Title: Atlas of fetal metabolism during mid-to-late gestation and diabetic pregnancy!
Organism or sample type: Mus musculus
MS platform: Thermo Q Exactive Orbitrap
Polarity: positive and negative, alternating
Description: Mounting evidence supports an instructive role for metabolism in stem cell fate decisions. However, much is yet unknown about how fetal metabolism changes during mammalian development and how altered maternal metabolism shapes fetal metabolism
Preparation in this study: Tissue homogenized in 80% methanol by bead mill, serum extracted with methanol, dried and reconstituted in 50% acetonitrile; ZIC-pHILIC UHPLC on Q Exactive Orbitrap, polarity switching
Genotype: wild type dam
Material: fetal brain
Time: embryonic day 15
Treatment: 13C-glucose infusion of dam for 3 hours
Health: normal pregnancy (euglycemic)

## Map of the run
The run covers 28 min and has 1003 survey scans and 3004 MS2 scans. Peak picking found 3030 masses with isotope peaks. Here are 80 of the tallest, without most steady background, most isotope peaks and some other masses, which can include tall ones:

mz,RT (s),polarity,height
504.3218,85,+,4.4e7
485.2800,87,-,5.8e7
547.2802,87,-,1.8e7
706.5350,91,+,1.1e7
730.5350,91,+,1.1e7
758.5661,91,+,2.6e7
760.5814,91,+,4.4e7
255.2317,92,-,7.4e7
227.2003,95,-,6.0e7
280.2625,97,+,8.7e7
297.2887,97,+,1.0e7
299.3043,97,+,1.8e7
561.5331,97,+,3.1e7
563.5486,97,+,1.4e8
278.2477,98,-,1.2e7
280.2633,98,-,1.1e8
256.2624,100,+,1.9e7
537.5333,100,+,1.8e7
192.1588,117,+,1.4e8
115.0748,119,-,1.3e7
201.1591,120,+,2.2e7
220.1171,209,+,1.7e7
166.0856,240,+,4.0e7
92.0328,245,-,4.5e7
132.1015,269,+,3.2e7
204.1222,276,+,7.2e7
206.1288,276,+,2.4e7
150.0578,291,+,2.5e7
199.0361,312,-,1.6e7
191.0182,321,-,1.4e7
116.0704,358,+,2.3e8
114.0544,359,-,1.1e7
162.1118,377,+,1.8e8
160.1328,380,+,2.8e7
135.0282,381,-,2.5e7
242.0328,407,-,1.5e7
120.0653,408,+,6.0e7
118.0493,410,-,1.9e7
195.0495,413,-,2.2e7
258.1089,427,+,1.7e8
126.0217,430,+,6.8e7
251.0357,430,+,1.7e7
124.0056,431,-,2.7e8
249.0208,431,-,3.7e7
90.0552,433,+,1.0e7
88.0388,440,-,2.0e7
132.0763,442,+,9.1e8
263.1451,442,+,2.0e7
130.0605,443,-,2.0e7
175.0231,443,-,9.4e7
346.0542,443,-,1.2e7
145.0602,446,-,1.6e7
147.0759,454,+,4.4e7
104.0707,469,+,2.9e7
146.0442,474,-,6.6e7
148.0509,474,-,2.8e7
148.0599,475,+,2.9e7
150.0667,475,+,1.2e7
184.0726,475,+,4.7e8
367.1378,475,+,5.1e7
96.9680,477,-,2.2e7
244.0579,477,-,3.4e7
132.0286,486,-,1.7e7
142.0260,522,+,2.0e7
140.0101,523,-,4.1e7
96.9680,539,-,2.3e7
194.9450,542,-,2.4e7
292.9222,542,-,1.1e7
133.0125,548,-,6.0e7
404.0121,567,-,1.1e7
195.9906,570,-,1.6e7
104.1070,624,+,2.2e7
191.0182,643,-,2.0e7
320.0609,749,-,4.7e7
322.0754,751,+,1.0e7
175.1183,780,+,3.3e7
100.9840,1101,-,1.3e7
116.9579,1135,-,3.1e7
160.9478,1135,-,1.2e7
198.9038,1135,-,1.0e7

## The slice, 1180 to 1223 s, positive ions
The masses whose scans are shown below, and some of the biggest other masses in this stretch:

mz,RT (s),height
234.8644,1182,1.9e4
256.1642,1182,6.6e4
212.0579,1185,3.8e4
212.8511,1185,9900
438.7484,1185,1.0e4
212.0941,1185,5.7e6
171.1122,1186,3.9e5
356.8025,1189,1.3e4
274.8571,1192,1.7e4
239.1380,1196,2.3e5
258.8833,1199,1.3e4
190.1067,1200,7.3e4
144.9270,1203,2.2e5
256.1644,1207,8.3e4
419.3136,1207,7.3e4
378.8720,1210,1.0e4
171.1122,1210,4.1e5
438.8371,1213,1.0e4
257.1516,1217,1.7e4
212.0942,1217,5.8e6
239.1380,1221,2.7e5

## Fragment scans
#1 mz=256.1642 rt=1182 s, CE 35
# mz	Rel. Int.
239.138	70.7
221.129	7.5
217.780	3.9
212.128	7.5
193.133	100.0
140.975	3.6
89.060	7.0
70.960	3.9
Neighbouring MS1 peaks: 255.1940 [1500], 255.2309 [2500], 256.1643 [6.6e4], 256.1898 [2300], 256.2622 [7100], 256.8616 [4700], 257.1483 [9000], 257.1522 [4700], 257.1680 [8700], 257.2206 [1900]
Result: Ion C12H22N3O3+, likely [M+NH4]+ of C12H18N2O3; structure open. Confidence 0.93.
Assigned peaks:
- 193.133 = C11H17N2O+
- 212.128 = C11H18NO3+
- 221.129 = C12H17N2O2+
- 239.138 = C12H19N2O3+

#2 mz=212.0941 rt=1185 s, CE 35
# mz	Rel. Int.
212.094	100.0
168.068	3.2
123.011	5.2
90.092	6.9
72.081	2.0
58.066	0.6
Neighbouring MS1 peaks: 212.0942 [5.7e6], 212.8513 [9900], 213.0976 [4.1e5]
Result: Ion formula C7H18NO4S+; adduct and structure open. Confidence 1.00.
Assigned peaks:
- 58.066 = C3H8N+
- 72.081 = C4H10N+
- 90.092 = C4H12NO+
- 123.011 = C3H7O3S+
- 168.068 = C5H14NO3S+
- 212.094 = precursor

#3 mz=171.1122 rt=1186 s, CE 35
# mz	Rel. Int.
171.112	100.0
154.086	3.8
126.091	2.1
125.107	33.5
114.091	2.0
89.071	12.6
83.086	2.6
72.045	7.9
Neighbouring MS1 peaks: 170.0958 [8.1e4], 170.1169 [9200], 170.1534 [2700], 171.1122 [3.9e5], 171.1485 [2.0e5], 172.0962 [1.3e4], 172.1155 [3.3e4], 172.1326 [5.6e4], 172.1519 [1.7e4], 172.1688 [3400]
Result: Ion formula C8H15N2O2+; adduct and structure open. Confidence 0.99.
Assigned peaks:
- 72.045 = C3H6NO+
- 83.086 = C6H11+
- 89.071 = C3H9N2O+
- 114.091 = C6H12NO+
- 125.107 = C7H13N2+
- 126.091 = C7H12NO+
- 154.086 = C8H12NO2+
- 171.112 = precursor
Ranked candidates for C8H14N2O2 [M+H]+:
- 1,5-diazecane-2,6-dione, O=C1CCCCNC(=O)CCN1: 10%
- other: 90%

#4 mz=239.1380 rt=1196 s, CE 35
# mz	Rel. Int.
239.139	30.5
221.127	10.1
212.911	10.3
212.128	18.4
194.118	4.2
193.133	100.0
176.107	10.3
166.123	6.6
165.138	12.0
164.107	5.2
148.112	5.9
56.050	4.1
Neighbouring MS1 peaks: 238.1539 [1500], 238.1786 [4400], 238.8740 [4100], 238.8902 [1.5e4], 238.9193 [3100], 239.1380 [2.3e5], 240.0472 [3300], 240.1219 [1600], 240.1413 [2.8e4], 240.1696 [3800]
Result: Ion formula C12H19N2O3+; adduct and structure open. Confidence 0.98. Class: Carboxylic acids and derivatives.
Assigned peaks:
- 56.050 = C3H6N+
- 148.112 = C10H14N+
- 164.107 = C10H14NO+
- 165.138 = C10H17N2+
- 166.123 = C10H16NO+
- 176.107 = C11H14NO+
- 193.133 = C11H17N2O+
- 212.128 = C11H18NO3+
- 221.127 = C12H17N2O2+
- 239.139 = precursor
Ranked candidates for C12H18N2O3 [M+H]+:
- O=C(O)C1C2CNCC(C2)C2CCCC(=O)N21: 4%
- 2-amino-6-(2-formyl-5-methylpyrrol-1-yl)hexanoic acid, Cc1ccc(C=O)n1CCCCC(N)C(=O)O (in silico): 4%
- O=C(O)C1CC2(CN1)CC1(CCCC1)NC2=O: 3%
- other: 89%

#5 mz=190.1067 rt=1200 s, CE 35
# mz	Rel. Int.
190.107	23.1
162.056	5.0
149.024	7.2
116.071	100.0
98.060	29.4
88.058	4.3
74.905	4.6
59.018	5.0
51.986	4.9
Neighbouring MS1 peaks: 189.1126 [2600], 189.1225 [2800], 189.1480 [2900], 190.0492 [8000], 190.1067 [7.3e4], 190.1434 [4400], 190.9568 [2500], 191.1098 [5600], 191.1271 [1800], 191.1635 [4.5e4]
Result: Ion formula C8H16NO4+; adduct and structure open. Confidence 1.00.
Assigned peaks:
- 98.060 = C5H8NO+
- 116.071 = C5H10NO2+
- 190.107 = precursor

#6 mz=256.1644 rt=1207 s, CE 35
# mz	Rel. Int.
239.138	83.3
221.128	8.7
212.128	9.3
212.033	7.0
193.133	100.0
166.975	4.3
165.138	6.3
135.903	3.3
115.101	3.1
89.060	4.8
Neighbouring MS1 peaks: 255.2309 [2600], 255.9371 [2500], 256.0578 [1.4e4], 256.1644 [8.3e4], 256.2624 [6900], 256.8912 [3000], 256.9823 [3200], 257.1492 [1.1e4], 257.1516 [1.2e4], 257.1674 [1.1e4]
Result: Ion C12H22N3O3+, likely [M+NH4]+ of C12H18N2O3; structure open. Confidence 0.94.
Assigned peaks:
- 165.138 = C10H17N2+
- 193.133 = C11H17N2O+
- 212.128 = C11H18NO3+
- 221.128 = C12H17N2O2+
- 239.138 = C12H19N2O3+

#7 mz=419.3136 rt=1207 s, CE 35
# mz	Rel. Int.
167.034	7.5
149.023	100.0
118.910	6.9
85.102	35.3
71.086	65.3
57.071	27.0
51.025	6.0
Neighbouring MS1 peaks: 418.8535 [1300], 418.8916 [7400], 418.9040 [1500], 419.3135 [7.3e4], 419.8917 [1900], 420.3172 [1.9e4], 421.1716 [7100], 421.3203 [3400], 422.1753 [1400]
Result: The ion is best explained as C26H43O4+.
Assigned peaks:
- 57.071 = C4H9+
- 71.086 = C5H11+
- 85.102 = C6H13+
- 149.023 = C8H5O3+
- 167.034 = C8H7O4+

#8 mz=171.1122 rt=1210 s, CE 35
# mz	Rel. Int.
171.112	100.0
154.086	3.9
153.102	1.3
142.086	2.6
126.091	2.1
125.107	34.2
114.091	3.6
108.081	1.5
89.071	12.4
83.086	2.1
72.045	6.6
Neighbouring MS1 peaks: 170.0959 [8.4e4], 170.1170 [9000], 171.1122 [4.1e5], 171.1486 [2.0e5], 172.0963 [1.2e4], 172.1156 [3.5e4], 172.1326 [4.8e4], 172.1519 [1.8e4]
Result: Ion formula C8H15N2O2+; adduct and structure open. Confidence 0.99.
Assigned peaks:
- 72.045 = C3H6NO+
- 83.086 = C6H11+
- 89.071 = C3H9N2O+
- 108.081 = C7H10N+
- 114.091 = C6H12NO+
- 125.107 = C7H13N2+
- 126.091 = C7H12NO+
- 142.086 = C7H12NO2+
- 154.086 = C8H12NO2+
- 171.112 = precursor
Ranked candidates for C8H14N2O2 [M+H]+:
- 1,5-diazecane-2,6-dione, O=C1CCCCNC(=O)CCN1: 10%
- other: 90%

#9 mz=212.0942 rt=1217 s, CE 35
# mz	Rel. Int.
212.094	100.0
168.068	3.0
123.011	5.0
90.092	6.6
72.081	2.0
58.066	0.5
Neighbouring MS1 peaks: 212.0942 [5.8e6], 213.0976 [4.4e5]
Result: Ion formula C7H18NO4S+; adduct and structure open. Confidence 1.00. Class: Organic sulfonic acids and derivatives.
Assigned peaks:
- 58.066 = C3H8N+
- 72.081 = C4H10N+
- 90.092 = C4H12NO+
- 123.011 = C3H7O3S+
- 168.068 = C5H14NO3S+
- 212.094 = precursor

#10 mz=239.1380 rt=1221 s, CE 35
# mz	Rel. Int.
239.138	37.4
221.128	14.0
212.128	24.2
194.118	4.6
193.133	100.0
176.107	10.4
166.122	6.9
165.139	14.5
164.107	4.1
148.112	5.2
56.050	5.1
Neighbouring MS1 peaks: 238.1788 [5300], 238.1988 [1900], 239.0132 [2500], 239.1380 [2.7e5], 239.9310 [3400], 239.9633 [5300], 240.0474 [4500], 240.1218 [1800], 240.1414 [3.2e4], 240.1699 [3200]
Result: Ion formula C12H19N2O3+; adduct and structure open. Confidence 0.98.
Assigned peaks:
- 56.050 = C3H6N+
- 148.112 = C10H14N+
- 164.107 = C10H14NO+
- 165.139 = C10H17N2+
- 166.122 = C10H16NO+
- 176.107 = C11H14NO+
- 193.133 = C11H17N2O+
- 194.118 = C11H16NO2+
- 212.128 = C11H18NO3+
- 221.128 = C12H17N2O2+
- 239.138 = precursor
Ranked candidates for C12H18N2O3 [M+H]+:
- O=C(O)C1C2CNCC(C2)C2CCCC(=O)N21: 4%
- 2-amino-6-(2-formyl-5-methylpyrrol-1-yl)hexanoic acid, Cc1ccc(C=O)n1CCCCC(N)C(=O)O (in silico): 4%
- O=C(O)C1CC2(CN1)CC1(CCCC1)NC2=O: 3%
- other: 89%

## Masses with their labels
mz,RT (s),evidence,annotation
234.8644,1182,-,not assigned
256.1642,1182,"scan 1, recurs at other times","probably C12H18N2O3 [M+NH4]+ (perhaps background, or a peak's tail)"
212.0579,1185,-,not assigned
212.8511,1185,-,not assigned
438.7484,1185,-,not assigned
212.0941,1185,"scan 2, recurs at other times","C7H18NO4S+ (perhaps background, or a peak's tail)"
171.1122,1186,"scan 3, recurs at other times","C8H15N2O2+ (perhaps background, or a peak's tail)"
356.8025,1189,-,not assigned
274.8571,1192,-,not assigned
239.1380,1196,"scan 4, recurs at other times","C12H19N2O3+ (perhaps background, or a peak's tail)"
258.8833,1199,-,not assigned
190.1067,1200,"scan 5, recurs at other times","C8H16NO4+ (perhaps background, or a peak's tail)"
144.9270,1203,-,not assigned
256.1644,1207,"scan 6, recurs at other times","probably C12H18N2O3 [M+NH4]+ (perhaps background, or a peak's tail)"
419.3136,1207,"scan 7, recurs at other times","C26H43O4+ (perhaps background, or a peak's tail)"
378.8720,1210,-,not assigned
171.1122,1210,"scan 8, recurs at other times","C8H15N2O2+ (perhaps background, or a peak's tail)"
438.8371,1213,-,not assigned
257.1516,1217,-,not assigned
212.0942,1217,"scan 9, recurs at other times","C7H18NO4S+ (perhaps background, or a peak's tail)"
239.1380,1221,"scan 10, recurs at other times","C12H19N2O3+ (perhaps background, or a peak's tail)"